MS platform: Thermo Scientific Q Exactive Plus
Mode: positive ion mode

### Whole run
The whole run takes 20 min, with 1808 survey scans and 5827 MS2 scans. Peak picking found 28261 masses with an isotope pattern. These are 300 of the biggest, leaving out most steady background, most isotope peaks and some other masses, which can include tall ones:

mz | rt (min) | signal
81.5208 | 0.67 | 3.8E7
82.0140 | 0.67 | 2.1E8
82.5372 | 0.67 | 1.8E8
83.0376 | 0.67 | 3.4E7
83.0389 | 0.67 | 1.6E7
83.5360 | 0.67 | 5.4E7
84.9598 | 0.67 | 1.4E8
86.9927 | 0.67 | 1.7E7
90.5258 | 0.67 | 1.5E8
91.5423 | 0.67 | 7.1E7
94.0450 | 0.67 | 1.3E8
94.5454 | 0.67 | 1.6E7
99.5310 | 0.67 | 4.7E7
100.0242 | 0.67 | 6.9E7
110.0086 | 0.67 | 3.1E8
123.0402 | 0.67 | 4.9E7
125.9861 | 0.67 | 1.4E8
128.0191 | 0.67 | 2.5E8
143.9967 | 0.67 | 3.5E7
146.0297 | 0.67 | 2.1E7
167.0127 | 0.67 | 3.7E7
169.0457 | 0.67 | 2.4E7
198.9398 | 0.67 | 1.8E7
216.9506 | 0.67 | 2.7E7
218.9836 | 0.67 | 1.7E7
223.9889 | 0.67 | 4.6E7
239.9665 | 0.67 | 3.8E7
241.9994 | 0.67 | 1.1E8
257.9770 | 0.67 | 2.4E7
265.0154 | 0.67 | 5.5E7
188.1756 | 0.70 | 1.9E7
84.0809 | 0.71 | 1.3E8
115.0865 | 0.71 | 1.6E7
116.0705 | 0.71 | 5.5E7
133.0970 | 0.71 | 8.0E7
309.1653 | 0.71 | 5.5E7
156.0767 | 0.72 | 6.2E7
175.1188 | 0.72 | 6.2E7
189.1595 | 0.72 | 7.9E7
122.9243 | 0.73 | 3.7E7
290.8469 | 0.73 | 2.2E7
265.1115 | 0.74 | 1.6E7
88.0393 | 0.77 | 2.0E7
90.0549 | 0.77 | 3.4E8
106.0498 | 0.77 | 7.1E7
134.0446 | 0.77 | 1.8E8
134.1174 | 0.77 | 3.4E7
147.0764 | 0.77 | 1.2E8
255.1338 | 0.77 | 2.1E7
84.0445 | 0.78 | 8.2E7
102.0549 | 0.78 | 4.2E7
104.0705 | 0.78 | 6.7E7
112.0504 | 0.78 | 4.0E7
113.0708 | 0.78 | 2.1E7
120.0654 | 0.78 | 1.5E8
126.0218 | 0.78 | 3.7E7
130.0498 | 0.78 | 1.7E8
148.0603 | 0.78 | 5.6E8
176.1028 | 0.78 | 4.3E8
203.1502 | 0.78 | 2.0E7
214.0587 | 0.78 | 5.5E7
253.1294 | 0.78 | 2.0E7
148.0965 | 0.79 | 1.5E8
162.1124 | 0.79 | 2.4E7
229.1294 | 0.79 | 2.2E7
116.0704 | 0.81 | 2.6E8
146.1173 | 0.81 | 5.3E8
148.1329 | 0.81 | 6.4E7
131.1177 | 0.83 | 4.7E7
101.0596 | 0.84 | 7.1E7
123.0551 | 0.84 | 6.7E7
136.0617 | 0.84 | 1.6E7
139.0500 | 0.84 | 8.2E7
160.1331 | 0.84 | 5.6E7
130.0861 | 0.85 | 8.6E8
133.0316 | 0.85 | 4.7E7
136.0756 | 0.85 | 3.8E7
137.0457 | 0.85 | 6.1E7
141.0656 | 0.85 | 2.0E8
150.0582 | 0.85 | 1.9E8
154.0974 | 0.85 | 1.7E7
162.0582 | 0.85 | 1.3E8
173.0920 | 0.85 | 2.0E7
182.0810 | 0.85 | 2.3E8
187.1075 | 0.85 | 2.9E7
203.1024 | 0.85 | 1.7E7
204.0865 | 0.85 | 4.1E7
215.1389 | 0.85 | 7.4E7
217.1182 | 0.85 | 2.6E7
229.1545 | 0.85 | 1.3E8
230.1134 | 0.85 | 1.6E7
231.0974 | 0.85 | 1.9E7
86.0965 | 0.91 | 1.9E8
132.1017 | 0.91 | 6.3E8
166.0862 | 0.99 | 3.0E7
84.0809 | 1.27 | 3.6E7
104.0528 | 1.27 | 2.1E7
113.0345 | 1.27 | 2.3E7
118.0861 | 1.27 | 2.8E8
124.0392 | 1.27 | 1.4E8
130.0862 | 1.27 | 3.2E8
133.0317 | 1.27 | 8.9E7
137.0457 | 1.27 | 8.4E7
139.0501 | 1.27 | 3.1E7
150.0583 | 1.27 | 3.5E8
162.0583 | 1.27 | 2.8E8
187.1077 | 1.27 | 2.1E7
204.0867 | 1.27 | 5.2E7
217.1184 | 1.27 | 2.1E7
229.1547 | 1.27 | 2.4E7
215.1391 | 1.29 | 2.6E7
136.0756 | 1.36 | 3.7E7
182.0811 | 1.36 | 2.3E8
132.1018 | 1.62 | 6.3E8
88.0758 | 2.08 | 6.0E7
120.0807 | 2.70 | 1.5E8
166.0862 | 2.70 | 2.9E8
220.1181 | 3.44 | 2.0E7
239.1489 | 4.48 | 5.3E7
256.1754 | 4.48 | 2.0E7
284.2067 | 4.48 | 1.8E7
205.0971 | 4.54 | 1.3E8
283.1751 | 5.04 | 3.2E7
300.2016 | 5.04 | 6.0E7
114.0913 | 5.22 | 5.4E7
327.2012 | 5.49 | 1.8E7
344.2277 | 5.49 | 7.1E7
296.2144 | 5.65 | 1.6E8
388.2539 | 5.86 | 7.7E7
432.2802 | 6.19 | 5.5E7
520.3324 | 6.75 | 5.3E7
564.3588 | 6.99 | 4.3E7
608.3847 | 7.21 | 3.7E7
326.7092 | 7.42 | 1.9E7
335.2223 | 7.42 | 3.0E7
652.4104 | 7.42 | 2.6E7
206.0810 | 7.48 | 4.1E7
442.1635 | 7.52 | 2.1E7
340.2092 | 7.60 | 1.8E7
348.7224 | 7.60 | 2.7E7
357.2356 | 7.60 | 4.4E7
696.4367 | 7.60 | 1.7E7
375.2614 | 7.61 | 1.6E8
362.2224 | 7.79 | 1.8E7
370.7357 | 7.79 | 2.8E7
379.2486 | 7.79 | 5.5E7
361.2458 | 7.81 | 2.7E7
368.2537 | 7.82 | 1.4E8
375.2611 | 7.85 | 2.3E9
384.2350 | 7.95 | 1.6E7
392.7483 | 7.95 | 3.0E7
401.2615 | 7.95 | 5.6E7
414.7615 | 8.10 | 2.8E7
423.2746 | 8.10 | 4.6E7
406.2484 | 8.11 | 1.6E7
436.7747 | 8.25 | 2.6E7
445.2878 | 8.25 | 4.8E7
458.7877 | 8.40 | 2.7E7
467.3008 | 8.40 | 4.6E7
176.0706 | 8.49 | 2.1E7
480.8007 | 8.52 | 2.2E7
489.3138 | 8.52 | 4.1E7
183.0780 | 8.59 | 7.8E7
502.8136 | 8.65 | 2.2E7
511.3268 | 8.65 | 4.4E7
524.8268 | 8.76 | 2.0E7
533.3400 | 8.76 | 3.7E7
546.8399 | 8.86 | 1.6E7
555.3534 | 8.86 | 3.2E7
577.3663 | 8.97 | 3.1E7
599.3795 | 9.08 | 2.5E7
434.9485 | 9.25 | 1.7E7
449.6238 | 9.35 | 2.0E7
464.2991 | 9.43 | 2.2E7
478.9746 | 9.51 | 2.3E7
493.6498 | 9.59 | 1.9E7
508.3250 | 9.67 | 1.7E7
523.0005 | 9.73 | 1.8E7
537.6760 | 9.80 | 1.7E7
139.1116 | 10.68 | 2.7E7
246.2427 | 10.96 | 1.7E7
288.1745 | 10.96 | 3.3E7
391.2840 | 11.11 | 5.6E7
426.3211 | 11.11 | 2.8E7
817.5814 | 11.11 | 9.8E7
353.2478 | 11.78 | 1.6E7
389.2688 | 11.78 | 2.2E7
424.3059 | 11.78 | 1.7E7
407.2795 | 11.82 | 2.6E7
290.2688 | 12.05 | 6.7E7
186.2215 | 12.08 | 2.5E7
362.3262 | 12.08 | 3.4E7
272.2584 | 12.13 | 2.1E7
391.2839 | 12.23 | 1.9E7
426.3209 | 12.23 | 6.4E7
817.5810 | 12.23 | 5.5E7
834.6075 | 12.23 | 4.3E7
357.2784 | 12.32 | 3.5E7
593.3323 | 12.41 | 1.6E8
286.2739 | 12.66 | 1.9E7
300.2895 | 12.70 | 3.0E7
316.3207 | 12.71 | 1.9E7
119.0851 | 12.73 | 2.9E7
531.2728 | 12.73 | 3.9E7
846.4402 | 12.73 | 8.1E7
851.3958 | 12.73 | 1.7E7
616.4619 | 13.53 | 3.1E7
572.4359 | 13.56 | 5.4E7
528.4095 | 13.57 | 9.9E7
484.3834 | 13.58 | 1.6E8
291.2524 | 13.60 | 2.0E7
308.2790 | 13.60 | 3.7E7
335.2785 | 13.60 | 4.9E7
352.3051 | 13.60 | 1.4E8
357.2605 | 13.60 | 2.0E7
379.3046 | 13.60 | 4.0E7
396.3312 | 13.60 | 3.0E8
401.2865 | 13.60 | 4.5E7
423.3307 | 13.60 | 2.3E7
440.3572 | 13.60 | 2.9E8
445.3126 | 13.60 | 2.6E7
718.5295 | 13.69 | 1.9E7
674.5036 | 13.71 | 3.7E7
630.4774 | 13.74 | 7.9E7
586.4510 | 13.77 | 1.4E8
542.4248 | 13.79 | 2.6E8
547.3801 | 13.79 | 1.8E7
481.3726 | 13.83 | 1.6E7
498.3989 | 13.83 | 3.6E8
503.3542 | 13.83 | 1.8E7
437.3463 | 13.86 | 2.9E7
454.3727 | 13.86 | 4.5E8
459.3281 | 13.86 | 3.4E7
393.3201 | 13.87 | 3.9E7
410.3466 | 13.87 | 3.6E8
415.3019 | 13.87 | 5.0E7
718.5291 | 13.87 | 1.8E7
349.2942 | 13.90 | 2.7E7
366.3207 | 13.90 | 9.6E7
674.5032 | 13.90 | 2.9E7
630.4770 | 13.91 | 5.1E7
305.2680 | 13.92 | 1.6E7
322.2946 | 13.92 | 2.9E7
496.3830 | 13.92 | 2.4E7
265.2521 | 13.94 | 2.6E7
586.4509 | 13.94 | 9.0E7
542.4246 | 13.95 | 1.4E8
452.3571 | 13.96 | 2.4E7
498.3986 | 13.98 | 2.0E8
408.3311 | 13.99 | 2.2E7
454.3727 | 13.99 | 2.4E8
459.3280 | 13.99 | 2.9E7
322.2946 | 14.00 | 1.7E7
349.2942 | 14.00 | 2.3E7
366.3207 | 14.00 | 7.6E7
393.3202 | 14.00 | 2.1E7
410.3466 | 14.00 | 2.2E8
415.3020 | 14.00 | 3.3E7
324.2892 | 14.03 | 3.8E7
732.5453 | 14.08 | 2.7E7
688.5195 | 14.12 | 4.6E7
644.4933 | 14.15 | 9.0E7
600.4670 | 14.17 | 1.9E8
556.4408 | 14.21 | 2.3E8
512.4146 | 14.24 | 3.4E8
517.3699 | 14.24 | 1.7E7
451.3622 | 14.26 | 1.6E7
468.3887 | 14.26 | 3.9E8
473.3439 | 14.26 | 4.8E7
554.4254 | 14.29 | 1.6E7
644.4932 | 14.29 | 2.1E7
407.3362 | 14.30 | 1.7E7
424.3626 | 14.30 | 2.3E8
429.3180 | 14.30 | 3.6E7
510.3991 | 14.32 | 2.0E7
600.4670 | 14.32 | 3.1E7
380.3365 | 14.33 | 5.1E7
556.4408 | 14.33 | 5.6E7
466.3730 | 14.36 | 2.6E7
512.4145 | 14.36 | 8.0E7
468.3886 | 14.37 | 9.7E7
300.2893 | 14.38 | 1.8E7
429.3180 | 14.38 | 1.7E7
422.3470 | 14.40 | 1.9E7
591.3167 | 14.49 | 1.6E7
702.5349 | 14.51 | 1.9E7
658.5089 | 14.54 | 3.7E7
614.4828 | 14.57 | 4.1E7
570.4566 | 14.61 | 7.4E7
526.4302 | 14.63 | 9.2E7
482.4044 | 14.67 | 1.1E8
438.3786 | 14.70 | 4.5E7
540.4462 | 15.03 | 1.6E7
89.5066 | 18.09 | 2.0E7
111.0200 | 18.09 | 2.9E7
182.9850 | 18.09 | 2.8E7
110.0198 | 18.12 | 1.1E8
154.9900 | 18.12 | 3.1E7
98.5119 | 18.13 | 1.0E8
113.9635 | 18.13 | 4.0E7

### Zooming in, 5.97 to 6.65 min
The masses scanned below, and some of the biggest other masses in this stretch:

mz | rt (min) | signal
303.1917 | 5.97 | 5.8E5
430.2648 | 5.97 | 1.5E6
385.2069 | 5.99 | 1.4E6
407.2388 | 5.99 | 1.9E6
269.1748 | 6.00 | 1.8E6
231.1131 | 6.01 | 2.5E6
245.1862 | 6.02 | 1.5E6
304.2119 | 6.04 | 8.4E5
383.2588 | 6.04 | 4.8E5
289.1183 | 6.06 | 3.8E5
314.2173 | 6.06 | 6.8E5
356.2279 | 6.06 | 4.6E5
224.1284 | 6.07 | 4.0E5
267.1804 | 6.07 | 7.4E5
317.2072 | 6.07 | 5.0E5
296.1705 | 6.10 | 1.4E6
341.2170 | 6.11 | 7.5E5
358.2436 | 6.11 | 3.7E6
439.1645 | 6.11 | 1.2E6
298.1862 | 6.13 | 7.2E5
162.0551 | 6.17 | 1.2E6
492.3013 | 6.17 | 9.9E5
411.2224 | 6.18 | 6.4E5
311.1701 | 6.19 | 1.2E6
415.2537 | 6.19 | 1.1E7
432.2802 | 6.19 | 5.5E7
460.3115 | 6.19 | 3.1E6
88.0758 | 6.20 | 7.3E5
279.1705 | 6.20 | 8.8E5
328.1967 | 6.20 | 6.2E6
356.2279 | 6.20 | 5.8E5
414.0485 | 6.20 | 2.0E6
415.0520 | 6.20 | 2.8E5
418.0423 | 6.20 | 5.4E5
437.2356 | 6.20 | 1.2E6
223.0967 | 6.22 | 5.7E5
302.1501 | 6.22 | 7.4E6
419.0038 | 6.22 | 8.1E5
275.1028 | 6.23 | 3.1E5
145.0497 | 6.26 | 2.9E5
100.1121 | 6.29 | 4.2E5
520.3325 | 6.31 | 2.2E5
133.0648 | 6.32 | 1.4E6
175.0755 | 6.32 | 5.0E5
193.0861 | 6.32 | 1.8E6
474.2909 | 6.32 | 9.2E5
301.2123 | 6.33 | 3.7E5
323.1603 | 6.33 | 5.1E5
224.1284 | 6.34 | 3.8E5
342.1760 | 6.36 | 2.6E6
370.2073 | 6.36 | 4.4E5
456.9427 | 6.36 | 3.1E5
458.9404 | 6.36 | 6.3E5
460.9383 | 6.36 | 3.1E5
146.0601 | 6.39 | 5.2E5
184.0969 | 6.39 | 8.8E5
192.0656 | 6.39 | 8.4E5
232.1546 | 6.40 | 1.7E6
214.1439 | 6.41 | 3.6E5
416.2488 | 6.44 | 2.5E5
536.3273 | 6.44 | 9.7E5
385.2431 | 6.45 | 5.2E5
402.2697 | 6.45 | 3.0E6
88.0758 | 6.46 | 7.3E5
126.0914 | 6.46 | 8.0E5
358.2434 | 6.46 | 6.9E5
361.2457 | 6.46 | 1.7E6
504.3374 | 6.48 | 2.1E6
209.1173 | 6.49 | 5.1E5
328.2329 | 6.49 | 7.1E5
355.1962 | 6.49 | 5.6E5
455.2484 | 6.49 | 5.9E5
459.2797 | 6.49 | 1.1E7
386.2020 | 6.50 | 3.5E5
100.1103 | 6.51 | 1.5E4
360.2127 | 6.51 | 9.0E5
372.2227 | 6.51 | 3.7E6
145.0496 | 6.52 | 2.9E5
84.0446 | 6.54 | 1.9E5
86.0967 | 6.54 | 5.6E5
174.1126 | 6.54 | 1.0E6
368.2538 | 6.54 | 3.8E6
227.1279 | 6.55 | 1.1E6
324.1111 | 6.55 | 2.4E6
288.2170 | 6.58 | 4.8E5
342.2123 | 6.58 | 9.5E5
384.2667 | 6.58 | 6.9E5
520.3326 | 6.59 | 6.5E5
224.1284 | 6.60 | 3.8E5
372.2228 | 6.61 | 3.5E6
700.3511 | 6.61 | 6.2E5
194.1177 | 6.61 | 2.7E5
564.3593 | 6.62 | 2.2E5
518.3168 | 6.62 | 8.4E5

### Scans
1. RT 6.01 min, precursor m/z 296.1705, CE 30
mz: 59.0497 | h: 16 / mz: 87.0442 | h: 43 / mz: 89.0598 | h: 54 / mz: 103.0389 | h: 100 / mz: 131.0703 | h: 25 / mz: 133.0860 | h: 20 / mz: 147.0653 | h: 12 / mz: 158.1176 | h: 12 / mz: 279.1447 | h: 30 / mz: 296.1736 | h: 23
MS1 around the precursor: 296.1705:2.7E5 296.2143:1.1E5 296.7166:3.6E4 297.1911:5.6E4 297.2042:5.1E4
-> Ion formula C12H26NO7+; adduct and structure open. Estimated probability 0.91.
Peak assignments: 296.1736 C12H26NO7+ precursor | 279.1447 C12H23O7+ (loss of NH3) | 158.1176 C8H16NO2+ | 147.0653 C6H11O4+ | 131.0703 C6H11O3+ | 103.0389 C4H7O3+ | 89.0598 C4H9O2+ | 87.0442 C4H7O2+ | 59.0497 C3H7O+

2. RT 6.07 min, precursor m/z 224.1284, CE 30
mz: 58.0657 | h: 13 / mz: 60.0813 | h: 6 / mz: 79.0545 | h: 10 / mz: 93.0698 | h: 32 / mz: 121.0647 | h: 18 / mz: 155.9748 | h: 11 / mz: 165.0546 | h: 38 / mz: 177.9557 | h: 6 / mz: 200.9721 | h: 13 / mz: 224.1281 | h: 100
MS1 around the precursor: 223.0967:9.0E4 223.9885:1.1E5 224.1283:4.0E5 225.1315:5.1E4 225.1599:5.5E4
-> Ion formula C12H18NO3+; adduct and structure open. Estimated probability 1.00.
Peak assignments: 224.1281 C12H18NO3+ precursor | 165.0546 C9H9O3+ (loss of C3H9N) | 121.0647 C8H9O+ | 93.0698 C7H9+ | 79.0545 C6H7+ | 60.0813 C3H10N+ | 58.0657 C3H8N+

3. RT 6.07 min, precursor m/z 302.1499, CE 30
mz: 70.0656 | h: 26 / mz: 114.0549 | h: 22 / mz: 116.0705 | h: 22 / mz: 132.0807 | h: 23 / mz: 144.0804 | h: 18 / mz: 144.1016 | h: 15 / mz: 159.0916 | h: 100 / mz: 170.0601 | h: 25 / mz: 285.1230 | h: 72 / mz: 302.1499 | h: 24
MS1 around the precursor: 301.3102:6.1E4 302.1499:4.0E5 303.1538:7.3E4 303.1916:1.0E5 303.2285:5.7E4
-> Level 3: C16H19N3O3 | [M+H]+ | trp-pro or isomer | NC(Cc1c[nH]c2ccccc12)C(=O)N1CCCC1C(=O)O. (Organic acids and derivatives / Carboxylic acids and derivatives).
Peak assignments: 302.1499 C16H20N3O3+ precursor | 285.1230 C16H17N2O3+ (loss of NH3) | 170.0601 C11H8NO+ | 159.0916 C10H11N2+ | 144.0804 C10H10N+ | 132.0807 C9H10N+

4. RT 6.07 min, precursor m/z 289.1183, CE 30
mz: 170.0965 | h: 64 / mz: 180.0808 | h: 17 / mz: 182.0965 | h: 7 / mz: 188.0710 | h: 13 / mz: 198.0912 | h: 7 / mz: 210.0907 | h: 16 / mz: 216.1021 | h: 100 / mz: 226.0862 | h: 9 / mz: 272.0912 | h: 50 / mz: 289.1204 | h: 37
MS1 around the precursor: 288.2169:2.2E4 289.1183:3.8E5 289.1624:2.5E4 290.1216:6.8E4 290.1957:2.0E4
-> Likely formula C15H16N2O4 ([M+H]+, ion C15H17N2O4+). Estimated probability 0.88.
Peak assignments: 289.1204 C15H17N2O4+ precursor | 272.0912 C15H14NO4+ (loss of NH3) | 226.0862 C14H12NO2+ (loss of CH5NO2) | 216.1021 C13H14NO2+ (loss of C2H3NO2) | 210.0907 C14H12NO+ (loss of CH5NO3) | 198.0912 C13H12NO+ (loss of C2H5NO3) | 188.0710 C11H10NO2+ | 182.0965 C13H12N+ | 180.0808 C13H10N+ | 170.0965 C12H12N+
Candidates for C15H16N2O4 [M+H]+, with the chance of each: O=C(O)CCC1NC(C(=O)O)Cc2c1[nH]c1ccccc21 27% | something else 73%

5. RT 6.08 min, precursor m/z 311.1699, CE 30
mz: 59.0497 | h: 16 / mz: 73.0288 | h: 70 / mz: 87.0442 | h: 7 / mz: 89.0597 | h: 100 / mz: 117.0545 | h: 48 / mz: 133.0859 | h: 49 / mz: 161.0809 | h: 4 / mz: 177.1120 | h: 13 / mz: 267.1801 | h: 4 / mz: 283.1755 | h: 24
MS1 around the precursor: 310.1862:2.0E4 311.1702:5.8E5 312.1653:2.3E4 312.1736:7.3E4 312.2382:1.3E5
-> Ion formula C13H27O8+; adduct and structure open. Estimated probability 1.00. Class: Carboxylic acids and derivatives.
Peak assignments: 283.1755 C12H27O7+ (loss of CO) | 267.1801 C12H27O6+ (loss of CO2) | 177.1120 C8H17O4+ | 161.0809 C7H13O4+ | 117.0545 C5H9O3+ | 89.0597 C4H9O2+ | 87.0442 C4H7O2+ | 73.0288 C3H5O2+ | 59.0497 C3H7O+

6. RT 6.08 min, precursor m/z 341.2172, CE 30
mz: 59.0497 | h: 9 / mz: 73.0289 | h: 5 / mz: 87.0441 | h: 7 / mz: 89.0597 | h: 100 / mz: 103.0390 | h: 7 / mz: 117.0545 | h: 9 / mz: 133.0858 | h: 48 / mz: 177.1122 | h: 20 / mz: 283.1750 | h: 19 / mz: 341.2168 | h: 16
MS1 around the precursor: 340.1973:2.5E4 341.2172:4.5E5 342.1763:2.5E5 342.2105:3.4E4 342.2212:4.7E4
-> Likely formula C15H32O8 ([M+H]+, ion C15H33O8+). Estimated probability 0.96. Class: Organooxygen compounds.
Peak assignments: 341.2168 C15H33O8+ precursor | 283.1750 C12H27O7+ (loss of C3H6O) | 177.1122 C8H17O4+ | 117.0545 C5H9O3+ | 103.0390 C4H7O3+ | 89.0597 C4H9O2+ | 87.0441 C4H7O2+ | 73.0289 C3H5O2+ | 59.0497 C3H7O+
Candidates for C15H32O8 [M+H]+, with the chance of each: CC(O)COCCOCCOCCOCCOCCOCCO 26% | COCCOCCOCCOCCOCCOCCOCCO 21% | OCCCOCCOCCOCCOCCOCCOCCO 10% | CC(CO)OCCOCCOCCOCCOCCOCCO (in silico) 8% | something else 35%

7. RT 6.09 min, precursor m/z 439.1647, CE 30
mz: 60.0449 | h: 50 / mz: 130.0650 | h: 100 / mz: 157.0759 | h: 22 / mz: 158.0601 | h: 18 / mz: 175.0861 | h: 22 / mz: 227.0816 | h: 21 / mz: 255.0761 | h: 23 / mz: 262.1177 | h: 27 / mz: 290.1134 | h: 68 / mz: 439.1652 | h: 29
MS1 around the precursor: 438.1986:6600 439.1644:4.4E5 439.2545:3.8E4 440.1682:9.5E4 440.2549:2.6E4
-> Likely formula C19H26N4O6S ([M+H]+, ion C19H27N4O6S+). Estimated probability 0.91. Class: Carboxylic acids and derivatives.
Peak assignments: 439.1652 C19H27N4O6S+ precursor | 290.1134 C14H16N3O4+ | 262.1177 C13H16N3O3+ | 175.0861 C10H11N2O+ | 158.0601 C10H8NO+ | 157.0759 C10H9N2+ | 130.0650 C9H8N+ | 60.0449 C2H6NO+
Candidates for C19H26N4O6S [M+H]+, with the chance of each: CSCCC(NC(=O)C(CC1(O)C=Nc2ccccc21)NC(=O)C(N)CO)C(=O)O (in silico) 12% | something else 88%

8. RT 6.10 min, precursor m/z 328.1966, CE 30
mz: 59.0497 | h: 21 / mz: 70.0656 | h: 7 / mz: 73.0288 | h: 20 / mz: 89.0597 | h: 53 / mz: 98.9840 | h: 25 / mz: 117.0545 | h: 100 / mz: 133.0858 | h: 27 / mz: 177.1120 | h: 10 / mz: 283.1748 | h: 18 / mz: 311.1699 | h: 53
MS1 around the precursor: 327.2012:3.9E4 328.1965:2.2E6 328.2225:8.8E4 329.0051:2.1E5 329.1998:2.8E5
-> Likely formula C13H26O8 ([M+NH4]+, ion C13H30NO8+). Estimated probability 0.97.
Peak assignments: 311.1699 C13H27O8+ (loss of NH3) | 283.1748 C12H27O7+ (loss of CH3NO) | 177.1120 C8H17O4+ | 117.0545 C5H9O3+ | 89.0597 C4H9O2+ | 73.0288 C3H5O2+ | 59.0497 C3H7O+
Candidates for C13H26O8 [M+NH4]+, with the chance of each: O=COCCOCCOCCOCCOCCOCCO 45% | COC(=O)COCCOCCOCCOCCOCCO 11% | something else 44%

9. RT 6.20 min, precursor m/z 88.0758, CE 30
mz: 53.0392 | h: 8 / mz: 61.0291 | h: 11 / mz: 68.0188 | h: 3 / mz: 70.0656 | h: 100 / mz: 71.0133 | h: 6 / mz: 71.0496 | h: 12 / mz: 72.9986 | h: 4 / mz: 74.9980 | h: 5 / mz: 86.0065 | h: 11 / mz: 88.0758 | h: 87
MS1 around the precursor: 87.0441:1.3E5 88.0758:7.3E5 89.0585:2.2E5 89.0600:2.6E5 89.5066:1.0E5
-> Ion formula C4H10NO+; adduct and structure open. Possibly formed in the source. Estimated probability 1.00.
Peak assignments: 88.0758 C4H10NO+ precursor | 71.0496 C4H7O+ (loss of NH3) | 70.0656 C4H8N+ (loss of H2O) | 53.0392 C4H5+ (loss of H2O + NH3)

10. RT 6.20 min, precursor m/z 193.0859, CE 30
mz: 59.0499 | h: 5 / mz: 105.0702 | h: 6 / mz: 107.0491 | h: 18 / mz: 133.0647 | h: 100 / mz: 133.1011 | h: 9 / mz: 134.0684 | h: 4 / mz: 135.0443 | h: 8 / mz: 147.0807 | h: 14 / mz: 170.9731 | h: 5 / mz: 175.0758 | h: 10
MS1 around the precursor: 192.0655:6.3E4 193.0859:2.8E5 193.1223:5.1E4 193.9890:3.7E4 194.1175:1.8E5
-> Ion formula C11H13O3+; adduct and structure open. Estimated probability 1.00.
Peak assignments: 175.0758 C11H11O2+ (loss of H2O) | 147.0807 C10H11O+ (loss of CH2O2) | 135.0443 C8H7O2+ (loss of C3H6O) | 133.0647 C9H9O+ (loss of C2H4O2) | 107.0491 C7H7O+ (loss of C4H6O2) | 105.0702 C8H9+ (loss of C3H4O3) | 59.0499 C3H7O+

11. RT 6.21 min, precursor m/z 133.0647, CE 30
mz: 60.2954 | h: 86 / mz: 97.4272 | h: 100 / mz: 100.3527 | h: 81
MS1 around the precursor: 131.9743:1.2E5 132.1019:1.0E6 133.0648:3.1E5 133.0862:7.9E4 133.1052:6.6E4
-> Comes out with scan 10, which has this ion among its fragments, so it may be a piece broken off in the ion source. Going by this scan only: Ion formula C9H9O+; adduct and structure open. Possibly formed in the source. Much of the strong signal is not assigned to this ion.

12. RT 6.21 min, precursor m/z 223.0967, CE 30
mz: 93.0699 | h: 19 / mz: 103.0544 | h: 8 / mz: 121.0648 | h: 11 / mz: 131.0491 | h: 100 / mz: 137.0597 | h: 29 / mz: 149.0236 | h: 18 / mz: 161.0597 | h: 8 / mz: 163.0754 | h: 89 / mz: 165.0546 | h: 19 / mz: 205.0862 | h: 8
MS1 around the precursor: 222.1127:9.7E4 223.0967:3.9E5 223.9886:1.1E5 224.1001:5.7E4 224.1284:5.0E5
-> Ion formula C12H15O4+; adduct and structure open. Estimated probability 1.00.
Peak assignments: 205.0862 C12H13O3+ (loss of H2O) | 165.0546 C9H9O3+ (loss of C3H6O) | 163.0754 C10H11O2+ (loss of C2H4O2) | 161.0597 C10H9O2+ (loss of C2H6O2) | 149.0236 C8H5O3+ (loss of C4H10O) | 137.0597 C8H9O2+ (loss of C4H6O2) | 131.0491 C9H7O+ (loss of C3H8O3) | 121.0648 C8H9O+ | 103.0544 C8H7+ | 93.0699 C7H9+

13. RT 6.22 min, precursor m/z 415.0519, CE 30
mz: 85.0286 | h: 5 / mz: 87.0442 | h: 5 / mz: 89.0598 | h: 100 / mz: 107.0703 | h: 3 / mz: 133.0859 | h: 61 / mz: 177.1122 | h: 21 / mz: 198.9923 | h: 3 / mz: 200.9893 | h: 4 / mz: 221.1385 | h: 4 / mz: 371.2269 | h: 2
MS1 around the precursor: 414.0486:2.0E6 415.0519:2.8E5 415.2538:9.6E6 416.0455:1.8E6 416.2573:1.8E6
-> Low-mass fragments fit 89.0598 C4H9O2+, 87.0442 C4H7O2+, 85.0286 C4H5O2+. Commonly read as 89.0598 (polyethylene glycol unit), though other structures fit. The spectrum may be mixed.

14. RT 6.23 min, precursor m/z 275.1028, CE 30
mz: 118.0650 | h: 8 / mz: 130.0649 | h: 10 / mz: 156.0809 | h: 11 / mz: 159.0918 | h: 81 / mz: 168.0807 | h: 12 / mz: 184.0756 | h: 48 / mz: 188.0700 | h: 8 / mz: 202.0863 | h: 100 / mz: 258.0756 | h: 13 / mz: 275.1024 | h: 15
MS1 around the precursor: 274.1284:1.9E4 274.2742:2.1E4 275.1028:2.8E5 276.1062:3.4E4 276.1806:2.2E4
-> Level 4: C14H14N2O4 | [M+H]+.
Peak assignments: 275.1024 C14H15N2O4+ precursor | 258.0756 C14H12NO4+ (loss of NH3) | 202.0863 C12H12NO2+ (loss of C2H3NO2) | 188.0700 C11H10NO2+ (loss of C3H5NO2) | 184.0756 C12H10NO+ (loss of C2H5NO3) | 168.0807 C12H10N+ | 159.0918 C10H11N2+ | 156.0809 C11H10N+ | 130.0649 C9H8N+ | 118.0650 C8H8N+

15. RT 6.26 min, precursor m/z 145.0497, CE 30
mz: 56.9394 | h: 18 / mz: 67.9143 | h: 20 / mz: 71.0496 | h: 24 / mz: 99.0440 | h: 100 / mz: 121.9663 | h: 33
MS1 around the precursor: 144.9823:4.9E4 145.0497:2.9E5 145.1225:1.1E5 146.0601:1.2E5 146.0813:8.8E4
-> Ion formula C6H9O4+; adduct and structure open. Estimated probability 1.00.
Peak assignments: 99.0440 C5H7O2+ (loss of CH2O2) | 71.0496 C4H7O+ (loss of C2H2O3)

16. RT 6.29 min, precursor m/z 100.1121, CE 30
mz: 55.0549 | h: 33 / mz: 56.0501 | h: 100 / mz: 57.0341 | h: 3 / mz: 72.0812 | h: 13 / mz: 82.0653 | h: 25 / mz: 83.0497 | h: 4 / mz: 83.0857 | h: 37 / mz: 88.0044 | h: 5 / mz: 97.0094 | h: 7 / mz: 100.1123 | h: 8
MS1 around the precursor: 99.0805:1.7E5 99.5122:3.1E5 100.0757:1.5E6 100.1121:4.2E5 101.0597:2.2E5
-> Likely formula C6H13N ([M+H]+, ion C6H14N+). Estimated probability 0.98.
Peak assignments: 100.1123 C6H14N+ precursor | 83.0857 C6H11+ (loss of NH3) | 72.0812 C4H10N+ (loss of C2H4) | 56.0501 C3H6N+ (loss of C3H8) | 55.0549 C4H7+ (loss of C2H7N)
Candidates for C6H13N [M+H]+, with the chance of each: Cyclohexylamine, NC1CCCCC1 44% | something else 56%

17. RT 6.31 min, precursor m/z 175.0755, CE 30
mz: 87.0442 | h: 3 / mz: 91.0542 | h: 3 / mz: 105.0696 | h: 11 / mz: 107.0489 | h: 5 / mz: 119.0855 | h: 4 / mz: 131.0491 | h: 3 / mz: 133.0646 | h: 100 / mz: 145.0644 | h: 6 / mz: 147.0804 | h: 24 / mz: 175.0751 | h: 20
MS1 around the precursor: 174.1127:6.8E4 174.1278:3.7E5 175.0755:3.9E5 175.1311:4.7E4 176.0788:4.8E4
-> Ion formula C11H11O2+; adduct and structure open. Possibly formed in the source. Estimated probability 1.00.
Peak assignments: 175.0751 C11H11O2+ precursor | 147.0804 C10H11O+ (loss of CO) | 145.0644 C10H9O+ (loss of CH2O) | 133.0646 C9H9O+ (loss of C2H2O) | 119.0855 C9H11+ (loss of C2O2) | 107.0489 C7H7O+ (loss of C4H4O) | 105.0696 C8H9+ (loss of C3H2O2)

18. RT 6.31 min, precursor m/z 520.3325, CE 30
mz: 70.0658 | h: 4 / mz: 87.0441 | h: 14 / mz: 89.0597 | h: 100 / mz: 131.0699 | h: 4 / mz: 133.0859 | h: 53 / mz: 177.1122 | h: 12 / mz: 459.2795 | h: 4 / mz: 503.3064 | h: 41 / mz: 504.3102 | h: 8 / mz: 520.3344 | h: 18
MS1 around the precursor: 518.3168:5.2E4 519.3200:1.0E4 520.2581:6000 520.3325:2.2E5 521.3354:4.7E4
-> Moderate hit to undecaethylene glycol, OCCOCCOCCOCCOCCOCCOCCOCCOCCOCCOCCO; C22H46O12 as [M+NH4]+. The formula is firmer than the structure.
Peak assignments: 520.3344 C22H50NO12+ precursor | 503.3064 C22H47O12+ (loss of NH3) | 177.1122 C8H17O4+ | 131.0699 C6H11O3+ | 89.0597 C4H9O2+ | 87.0441 C4H7O2+

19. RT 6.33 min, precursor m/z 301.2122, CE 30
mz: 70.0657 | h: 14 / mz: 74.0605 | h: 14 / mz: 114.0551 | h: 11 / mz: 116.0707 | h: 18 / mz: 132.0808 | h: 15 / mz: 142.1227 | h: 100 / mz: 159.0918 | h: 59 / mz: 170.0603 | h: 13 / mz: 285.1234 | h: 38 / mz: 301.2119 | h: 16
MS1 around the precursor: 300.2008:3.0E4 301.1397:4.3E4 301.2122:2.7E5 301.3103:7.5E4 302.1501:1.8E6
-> Likely formula C15H28N2O4 ([M+H]+, ion C15H29N2O4+). Estimated probability 0.90. Class: Carboxylic acids and derivatives.
Peak assignments: 301.2119 C15H29N2O4+ precursor | 159.0918 C10H11N2+ | 142.1227 C8H16NO+ | 132.0808 C9H10N+ | 116.0707 C5H10NO2+ | 114.0551 C5H8NO2+ | 74.0605 C3H8NO+ | 70.0657 C4H8N+

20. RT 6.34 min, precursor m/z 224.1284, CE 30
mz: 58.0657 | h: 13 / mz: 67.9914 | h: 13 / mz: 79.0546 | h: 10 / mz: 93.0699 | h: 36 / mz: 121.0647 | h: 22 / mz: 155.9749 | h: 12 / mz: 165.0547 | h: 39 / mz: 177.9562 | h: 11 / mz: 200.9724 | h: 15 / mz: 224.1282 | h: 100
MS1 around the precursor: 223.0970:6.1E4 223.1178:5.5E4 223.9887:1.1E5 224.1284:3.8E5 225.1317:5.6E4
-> Ion formula C12H18NO3+; adduct and structure open. Estimated probability 1.00.
Peak assignments: 224.1282 C12H18NO3+ precursor | 165.0547 C9H9O3+ (loss of C3H9N) | 121.0647 C8H9O+ | 93.0699 C7H9+ | 79.0546 C6H7+ | 58.0657 C3H8N+

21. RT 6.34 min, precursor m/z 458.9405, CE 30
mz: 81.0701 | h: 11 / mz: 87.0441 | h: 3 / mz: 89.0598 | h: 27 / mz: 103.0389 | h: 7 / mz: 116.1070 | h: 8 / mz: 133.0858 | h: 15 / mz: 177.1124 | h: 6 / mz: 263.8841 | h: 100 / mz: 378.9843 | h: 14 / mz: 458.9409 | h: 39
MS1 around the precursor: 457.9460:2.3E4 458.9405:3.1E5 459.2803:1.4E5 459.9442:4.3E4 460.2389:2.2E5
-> Best ion formula, uncertain: C13H19Br2N2O4S+. The selected precursor is its M+2 isotope peak.

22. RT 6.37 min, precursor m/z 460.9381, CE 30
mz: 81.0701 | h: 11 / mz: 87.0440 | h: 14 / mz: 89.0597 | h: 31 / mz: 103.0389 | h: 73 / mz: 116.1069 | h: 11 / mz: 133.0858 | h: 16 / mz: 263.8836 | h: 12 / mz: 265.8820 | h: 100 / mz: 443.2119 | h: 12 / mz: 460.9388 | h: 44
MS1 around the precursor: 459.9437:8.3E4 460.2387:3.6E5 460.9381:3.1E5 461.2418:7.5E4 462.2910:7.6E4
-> Low-mass fragments fit 116.1069 C6H14NO+, 103.0389 C4H7O3+, 89.0597 C4H9O2+, 87.0440 C4H7O2+, 81.0701 C6H9+. Commonly read as 89.0597 (polyethylene glycol unit), though other structures fit. The spectrum may be mixed.

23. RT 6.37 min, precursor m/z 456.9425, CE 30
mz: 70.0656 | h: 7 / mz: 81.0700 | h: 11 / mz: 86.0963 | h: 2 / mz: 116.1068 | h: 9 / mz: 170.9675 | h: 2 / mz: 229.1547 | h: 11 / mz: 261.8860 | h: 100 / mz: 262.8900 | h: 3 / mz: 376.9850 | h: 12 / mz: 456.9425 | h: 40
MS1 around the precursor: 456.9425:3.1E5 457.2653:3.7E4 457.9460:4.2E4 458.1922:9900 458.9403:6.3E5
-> Likely formula C13H18Br2N2O4S ([M+H]+, ion C13H19Br2N2O4S+). Estimated probability 0.93. Class: Benzene and substituted derivatives.
Peak assignments: 456.9425 C13H19Br2N2O4S+ precursor | 376.9850 C13H19Br2N2O+ (loss of SO3) | 261.8860 C7H6Br2N+ | 116.1068 C6H14NO+ | 81.0700 C6H9+ | 70.0656 C4H8N+
Candidates for C13H18Br2N2O4S [M+H]+, with the chance of each: Nc1c(Br)cc(Br)cc1CNC1CCC(OS(=O)(=O)O)CC1 (in silico) 7% | Nc1c(Br)cc(Br)cc1CNC1CCCC(OS(=O)(=O)O)C1 (in silico) 5% | O=S(=O)(O)Nc1c(Br)cc(Br)cc1CNC1CCC(O)CC1 (in silico) 3% | something else 85%

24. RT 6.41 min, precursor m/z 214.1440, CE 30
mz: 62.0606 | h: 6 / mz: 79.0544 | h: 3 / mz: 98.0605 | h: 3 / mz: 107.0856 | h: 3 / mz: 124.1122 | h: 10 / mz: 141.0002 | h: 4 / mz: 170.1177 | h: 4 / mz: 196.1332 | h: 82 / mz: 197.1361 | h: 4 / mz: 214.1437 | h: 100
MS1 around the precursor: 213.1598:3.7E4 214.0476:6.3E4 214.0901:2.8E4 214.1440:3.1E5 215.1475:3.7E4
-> Ion formula C11H20NO3+; adduct and structure open. Estimated probability 0.99.
Peak assignments: 214.1437 C11H20NO3+ precursor | 196.1332 C11H18NO2+ (loss of H2O) | 170.1177 C9H16NO2+ (loss of C2H4O) | 124.1122 C8H14N+ (loss of C3H6O3) | 62.0606 C2H8NO+

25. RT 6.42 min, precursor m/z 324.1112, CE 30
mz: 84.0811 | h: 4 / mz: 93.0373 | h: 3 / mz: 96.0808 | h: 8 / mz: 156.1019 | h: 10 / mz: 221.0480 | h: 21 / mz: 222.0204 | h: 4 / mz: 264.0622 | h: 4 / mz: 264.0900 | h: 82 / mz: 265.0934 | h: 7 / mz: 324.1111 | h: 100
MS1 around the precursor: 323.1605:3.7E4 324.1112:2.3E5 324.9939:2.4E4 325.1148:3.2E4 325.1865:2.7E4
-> Precursor loses C2H4O2 to 264.0900. Formula candidates: C12H22NO7S+ 0.84; C15H19ClN3O3+ 0.16. Assuming C12H22NO7S+: fragment formulas: 264.0900 C10H18NO5S+, 221.0480 C8H13O5S+, 156.1019 C8H14NO2+, 96.0808 C6H10N+, 84.0811 C5H10N+.

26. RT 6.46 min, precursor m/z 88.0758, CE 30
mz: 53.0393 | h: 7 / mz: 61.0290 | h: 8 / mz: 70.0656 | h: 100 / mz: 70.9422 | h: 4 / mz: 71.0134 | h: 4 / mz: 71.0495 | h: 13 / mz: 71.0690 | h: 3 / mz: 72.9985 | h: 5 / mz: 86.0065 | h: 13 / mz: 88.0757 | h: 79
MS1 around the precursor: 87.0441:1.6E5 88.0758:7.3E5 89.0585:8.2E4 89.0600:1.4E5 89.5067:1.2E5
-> Likely formula C4H9NO ([M+H]+, ion C4H10NO+). Estimated probability 0.91.
Peak assignments: 88.0757 C4H10NO+ precursor | 71.0495 C4H7O+ (loss of NH3) | 70.0656 C4H8N+ (loss of H2O) | 53.0393 C4H5+ (loss of H2O + NH3)

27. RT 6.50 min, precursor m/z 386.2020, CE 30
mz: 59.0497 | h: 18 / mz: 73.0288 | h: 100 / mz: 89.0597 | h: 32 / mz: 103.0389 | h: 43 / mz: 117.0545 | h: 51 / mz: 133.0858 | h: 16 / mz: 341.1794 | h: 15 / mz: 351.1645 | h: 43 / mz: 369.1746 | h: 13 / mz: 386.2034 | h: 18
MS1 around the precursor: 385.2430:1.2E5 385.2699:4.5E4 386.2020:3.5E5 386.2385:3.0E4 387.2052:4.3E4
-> Ion formula C15H32NO10+; adduct and structure open. Estimated probability 0.98. Class: Carboxylic acids and derivatives.
Peak assignments: 386.2034 C15H32NO10+ precursor | 369.1746 C15H29O10+ (loss of NH3) | 351.1645 C15H27O9+ (loss of H2O + NH3) | 341.1794 C14H29O9+ (loss of CH3NO) | 117.0545 C5H9O3+ | 103.0389 C4H7O3+ | 89.0597 C4H9O2+ | 73.0288 C3H5O2+ | 59.0497 C3H7O+

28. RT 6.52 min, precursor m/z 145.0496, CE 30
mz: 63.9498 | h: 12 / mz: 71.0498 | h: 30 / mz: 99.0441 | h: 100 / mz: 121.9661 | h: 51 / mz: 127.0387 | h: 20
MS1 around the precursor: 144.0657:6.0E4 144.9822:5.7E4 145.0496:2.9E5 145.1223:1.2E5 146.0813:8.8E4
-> Ion formula C6H9O4+; adduct and structure open. Estimated probability 1.00.
Peak assignments: 127.0387 C6H7O3+ (loss of H2O) | 99.0441 C5H7O2+ (loss of CH2O2) | 71.0498 C4H7O+ (loss of C2H2O3)

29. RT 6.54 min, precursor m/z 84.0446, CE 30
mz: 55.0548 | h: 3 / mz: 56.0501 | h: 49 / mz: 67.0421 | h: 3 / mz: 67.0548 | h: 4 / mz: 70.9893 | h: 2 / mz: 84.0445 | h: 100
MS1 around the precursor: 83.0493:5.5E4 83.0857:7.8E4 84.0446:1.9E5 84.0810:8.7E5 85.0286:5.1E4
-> Likely formula C4H5NO ([M+H]+, ion C4H6NO+). Estimated probability 0.80. The spectrum may be mixed.
Peak assignments: 84.0445 C4H6NO+ precursor | 56.0501 C3H6N+ (loss of CO)

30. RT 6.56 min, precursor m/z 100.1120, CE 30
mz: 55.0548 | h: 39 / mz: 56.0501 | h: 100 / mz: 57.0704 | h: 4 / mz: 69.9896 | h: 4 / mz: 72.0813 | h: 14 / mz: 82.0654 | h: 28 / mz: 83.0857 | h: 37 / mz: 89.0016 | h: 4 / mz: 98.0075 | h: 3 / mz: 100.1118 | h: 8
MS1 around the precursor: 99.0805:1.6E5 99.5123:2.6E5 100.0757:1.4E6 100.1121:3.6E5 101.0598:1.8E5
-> Likely formula C6H13N ([M+H]+, ion C6H14N+). Estimated probability 0.98.
Peak assignments: 100.1118 C6H14N+ precursor | 83.0857 C6H11+ (loss of NH3) | 72.0813 C4H10N+ (loss of C2H4) | 57.0704 C4H9+ (loss of C2H5N) | 56.0501 C3H6N+ (loss of C3H8) | 55.0548 C4H7+ (loss of C2H7N)
Candidates for C6H13N [M+H]+, with the chance of each: Cyclohexylamine, NC1CCCCC1 44% | something else 56%

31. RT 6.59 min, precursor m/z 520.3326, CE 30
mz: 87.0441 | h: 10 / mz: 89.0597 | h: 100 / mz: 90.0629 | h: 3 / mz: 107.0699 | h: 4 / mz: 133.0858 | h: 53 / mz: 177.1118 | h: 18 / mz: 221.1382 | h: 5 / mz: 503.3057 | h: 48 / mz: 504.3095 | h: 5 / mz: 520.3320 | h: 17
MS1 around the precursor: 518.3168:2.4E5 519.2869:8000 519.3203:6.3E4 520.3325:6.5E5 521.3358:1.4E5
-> Level 3: C22H46O12 | [M+NH4]+ | undecaethylene glycol or isomer | O(CCOCCOCCOCCO)CCOCCOCCOCCOCCOCCOCCO. Class: Organooxygen compounds.
Peak assignments: 520.3320 C22H50NO12+ precursor | 503.3057 C22H47O12+ (loss of NH3) | 221.1382 C10H21O5+ | 177.1118 C8H17O4+ | 89.0597 C4H9O2+ | 87.0441 C4H7O2+

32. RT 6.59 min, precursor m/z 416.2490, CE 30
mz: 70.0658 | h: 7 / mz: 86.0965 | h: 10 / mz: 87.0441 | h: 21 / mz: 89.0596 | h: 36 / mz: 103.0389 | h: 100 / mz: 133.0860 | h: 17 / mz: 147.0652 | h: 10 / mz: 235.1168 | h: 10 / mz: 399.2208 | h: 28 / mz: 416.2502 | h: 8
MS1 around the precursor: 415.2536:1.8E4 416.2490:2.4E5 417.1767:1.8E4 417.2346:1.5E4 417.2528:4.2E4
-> Likely formula C17H34O10 ([M+NH4]+, ion C17H38NO10+). Estimated probability 0.90.
Peak assignments: 416.2502 C17H38NO10+ precursor | 399.2208 C17H35O10+ (loss of NH3) | 147.0652 C6H11O4+ | 103.0389 C4H7O3+ | 89.0596 C4H9O2+ | 87.0441 C4H7O2+
Candidates for C17H34O10 [M+NH4]+, with the chance of each: COC(=O)COCCOCCOCCOCCOCCOCCOCCO 37% | O=C(O)CCOCCOCCOCCOCCOCCOCCOCCO 7% | something else 56%

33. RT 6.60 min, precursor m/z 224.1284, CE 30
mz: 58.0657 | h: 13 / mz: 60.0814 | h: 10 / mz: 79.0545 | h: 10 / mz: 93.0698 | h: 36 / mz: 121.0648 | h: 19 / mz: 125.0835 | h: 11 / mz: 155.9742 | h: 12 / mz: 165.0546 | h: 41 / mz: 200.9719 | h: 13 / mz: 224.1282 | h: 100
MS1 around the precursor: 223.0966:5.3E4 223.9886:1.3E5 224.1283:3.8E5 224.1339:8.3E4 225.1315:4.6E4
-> Ion formula C12H18NO3+; adduct and structure open. Estimated probability 1.00.
Peak assignments: 224.1282 C12H18NO3+ precursor | 165.0546 C9H9O3+ (loss of C3H9N) | 121.0648 C8H9O+ | 93.0698 C7H9+ | 79.0545 C6H7+ | 60.0814 C3H10N+ | 58.0657 C3H8N+

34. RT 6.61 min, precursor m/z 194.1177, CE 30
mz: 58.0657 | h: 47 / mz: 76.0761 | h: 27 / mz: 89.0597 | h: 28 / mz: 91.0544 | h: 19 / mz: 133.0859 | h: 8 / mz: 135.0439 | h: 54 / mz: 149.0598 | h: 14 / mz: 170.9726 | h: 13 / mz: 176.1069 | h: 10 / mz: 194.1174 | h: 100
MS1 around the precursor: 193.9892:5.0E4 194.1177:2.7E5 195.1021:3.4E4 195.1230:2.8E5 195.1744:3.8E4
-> Precursor loses H2O to 176.1069, C2H7N to 149.0598, C3H9N to 135.0439. Low-mass fragments fit 91.0544 C7H7+, 89.0597 C4H9O2+, 76.0761 C3H10NO+, 58.0657 C3H8N+. Commonly read as 91.0544 (benzyl or tropylium), 89.0597 (polyethylene glycol unit), though other structures fit.

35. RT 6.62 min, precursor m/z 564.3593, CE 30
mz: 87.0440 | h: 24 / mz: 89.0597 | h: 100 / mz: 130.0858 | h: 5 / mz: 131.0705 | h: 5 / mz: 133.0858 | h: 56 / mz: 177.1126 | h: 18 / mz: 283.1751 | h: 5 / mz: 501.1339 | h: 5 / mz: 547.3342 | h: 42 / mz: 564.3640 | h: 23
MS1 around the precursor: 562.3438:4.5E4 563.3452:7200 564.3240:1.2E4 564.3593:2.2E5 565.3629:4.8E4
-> Ion formula C24H54NO13+; adduct and structure open. Estimated probability 1.00. Class: Organooxygen compounds.
Peak assignments: 564.3640 C24H54NO13+ precursor | 547.3342 C24H51O13+ (loss of NH3) | 283.1751 C12H27O7+ | 177.1126 C8H17O4+ | 131.0705 C6H11O3+ | 89.0597 C4H9O2+ | 87.0440 C4H7O2+

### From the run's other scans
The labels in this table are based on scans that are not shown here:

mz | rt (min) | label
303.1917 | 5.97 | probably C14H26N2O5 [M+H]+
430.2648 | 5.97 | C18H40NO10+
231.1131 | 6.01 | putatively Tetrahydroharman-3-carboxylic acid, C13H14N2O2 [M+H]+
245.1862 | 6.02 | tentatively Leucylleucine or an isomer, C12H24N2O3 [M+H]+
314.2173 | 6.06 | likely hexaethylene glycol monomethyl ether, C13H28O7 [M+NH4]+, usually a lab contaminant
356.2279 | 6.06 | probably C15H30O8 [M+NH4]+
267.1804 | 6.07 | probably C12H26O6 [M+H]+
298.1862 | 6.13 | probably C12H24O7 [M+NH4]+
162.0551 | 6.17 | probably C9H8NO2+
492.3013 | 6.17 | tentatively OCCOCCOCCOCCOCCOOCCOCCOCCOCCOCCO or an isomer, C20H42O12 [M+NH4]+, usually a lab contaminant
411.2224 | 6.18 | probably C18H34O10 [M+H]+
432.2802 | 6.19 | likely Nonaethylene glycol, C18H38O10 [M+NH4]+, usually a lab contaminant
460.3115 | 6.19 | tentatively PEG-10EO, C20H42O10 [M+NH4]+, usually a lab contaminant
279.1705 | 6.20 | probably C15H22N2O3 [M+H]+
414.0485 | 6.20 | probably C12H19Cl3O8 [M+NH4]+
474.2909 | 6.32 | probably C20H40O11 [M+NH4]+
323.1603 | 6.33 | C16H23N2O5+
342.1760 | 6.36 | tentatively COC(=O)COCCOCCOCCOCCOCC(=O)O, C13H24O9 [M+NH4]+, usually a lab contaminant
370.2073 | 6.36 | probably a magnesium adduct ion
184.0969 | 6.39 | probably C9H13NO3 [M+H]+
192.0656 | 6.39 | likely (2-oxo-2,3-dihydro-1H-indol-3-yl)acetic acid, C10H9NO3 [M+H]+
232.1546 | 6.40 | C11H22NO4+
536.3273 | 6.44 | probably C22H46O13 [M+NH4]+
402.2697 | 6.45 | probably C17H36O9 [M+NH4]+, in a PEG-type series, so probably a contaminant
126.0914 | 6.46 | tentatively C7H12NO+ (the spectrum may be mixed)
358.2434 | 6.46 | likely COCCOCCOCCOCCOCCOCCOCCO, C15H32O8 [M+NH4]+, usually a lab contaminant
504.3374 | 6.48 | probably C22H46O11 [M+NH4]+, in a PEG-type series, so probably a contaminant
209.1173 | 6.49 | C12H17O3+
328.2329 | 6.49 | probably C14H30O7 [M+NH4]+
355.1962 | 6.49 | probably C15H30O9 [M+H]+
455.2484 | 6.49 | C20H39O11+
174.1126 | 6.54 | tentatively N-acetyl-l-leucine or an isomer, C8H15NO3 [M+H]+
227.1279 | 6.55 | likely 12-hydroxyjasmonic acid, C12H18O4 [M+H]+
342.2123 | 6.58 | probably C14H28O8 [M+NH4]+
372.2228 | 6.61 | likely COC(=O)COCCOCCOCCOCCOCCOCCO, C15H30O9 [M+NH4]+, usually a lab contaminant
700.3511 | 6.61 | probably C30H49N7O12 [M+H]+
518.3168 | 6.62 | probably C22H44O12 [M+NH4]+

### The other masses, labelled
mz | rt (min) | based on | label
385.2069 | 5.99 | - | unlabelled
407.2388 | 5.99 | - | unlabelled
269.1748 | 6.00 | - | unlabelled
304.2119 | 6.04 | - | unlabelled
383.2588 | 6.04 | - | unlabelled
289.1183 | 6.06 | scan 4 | probably C15H16N2O4 [M+H]+
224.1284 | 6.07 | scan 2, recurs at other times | C12H18NO3+ (perhaps background, or a peak's tail)
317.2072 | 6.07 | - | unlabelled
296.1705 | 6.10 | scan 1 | C12H26NO7+
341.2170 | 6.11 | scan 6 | probably C15H32O8 [M+H]+
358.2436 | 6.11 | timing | probably [M+NH4]+ of the molecule that gives 341.2170 (C15H32O8)
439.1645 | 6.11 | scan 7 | probably C19H26N4O6S [M+H]+
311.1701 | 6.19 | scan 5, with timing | probably [M+H]+ of the molecule that gives 328.1967 (C13H26O8), in a PEG-type series, so probably a contaminant
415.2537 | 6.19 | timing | probably [M+H]+ of the molecule that gives 432.2802 (likely Nonaethylene glycol), usually a lab contaminant
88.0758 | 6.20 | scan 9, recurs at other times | C4H10NO+ (perhaps background, or a peak's tail)
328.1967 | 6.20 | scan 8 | probably C13H26O8 [M+NH4]+, in a PEG-type series, so probably a contaminant
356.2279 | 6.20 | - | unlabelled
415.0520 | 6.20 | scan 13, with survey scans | probably an isotope peak of 414.0485
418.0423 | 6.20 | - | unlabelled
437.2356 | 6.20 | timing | probably [M+Na]+ of the molecule that gives 432.2802 (likely Nonaethylene glycol), usually a lab contaminant
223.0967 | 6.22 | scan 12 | C12H15O4+
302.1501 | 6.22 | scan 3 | tentatively trp-pro or an isomer, C16H19N3O3 [M+H]+
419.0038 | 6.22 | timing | probably [M+Na]+ of the molecule that gives 414.0485 (C12H19Cl3O8)
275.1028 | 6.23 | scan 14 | probably C14H14N2O4 [M+H]+
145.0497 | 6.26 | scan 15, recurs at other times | C6H9O4+ (perhaps background, or a peak's tail)
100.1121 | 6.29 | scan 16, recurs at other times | probably C6H13N [M+H]+ (perhaps background, or a peak's tail)
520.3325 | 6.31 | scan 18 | tentatively undecaethylene glycol or an isomer, C22H46O12 [M+NH4]+, usually a lab contaminant
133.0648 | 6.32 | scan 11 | probably C9H9O+ (the spectrum may be mixed)
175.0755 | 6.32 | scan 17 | C11H11O2+
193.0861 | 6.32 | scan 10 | C11H13O3+
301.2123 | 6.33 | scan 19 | probably C15H28N2O4 [M+H]+
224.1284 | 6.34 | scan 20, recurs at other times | C12H18NO3+ (perhaps background, or a peak's tail)
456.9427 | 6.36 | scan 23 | probably C13H18Br2N2O4S [M+H]+
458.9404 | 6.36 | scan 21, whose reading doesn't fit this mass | unlabelled
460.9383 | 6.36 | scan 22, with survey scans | probably an isotope peak of 458.9404
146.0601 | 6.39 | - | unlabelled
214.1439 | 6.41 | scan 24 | C11H20NO3+
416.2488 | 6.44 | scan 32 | probably C17H34O10 [M+NH4]+
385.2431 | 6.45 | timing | probably [M+H]+ of the molecule that gives 402.2697 (C17H36O9), in a PEG-type series, so probably a contaminant
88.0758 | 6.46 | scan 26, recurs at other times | probably C4H9NO [M+H]+ (perhaps background, or a peak's tail)
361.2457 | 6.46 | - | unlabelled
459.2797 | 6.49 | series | likely an ethoxylated polymer, one of a series 44.026 Da apart in neutral mass
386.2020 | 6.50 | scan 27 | C15H32NO10+
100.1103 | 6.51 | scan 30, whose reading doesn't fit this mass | unlabelled
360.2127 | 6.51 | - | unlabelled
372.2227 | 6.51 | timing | probably [M+NH4]+ of the molecule that gives 355.1962 (C15H30O9)
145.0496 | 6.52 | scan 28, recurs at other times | C6H9O4+ (perhaps background, or a peak's tail)
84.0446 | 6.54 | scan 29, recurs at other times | probably C4H5NO [M+H]+ (the spectrum may be mixed) (perhaps background, or a peak's tail)
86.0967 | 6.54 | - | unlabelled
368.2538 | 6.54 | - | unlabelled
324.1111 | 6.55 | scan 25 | unlabelled
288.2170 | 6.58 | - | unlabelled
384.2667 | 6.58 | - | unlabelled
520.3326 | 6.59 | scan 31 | tentatively undecaethylene glycol or an isomer, C22H46O12 [M+NH4]+, usually a lab contaminant
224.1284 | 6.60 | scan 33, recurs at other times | C12H18NO3+ (perhaps background, or a peak's tail)
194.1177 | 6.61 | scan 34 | unlabelled
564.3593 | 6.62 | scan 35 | C24H54NO13+

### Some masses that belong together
- At 6.11 min, 2 masses probably come from one molecule, C15H32O8: 341.2170 [M+H]+ and 358.2436 [M+NH4]+.
- At 6.19 min, 3 masses probably come from one molecule, likely Nonaethylene glycol (C18H38O10), usually a lab contaminant: 432.2802 [M+NH4]+, 415.2537 [M+H]+ and 437.2356 [M+Na]+.
- At 6.20 min, 2 masses probably come from one molecule, C13H26O8, in a PEG-type series, so probably a contaminant: 328.1967 [M+NH4]+ and 311.1701 [M+H]+.
- At 6.20 min, 2 masses probably come from one molecule, C12H19Cl3O8: 414.0485 [M+NH4]+ and 419.0038 [M+Na]+.
- At 6.45 min, 2 masses probably come from one molecule, C17H36O9, in a PEG-type series, so probably a contaminant: 402.2697 [M+NH4]+ and 385.2431 [M+H]+.
- At 6.49 min, 2 masses probably come from one molecule, C15H30O9: 355.1962 [M+H]+ and 372.2227 [M+NH4]+.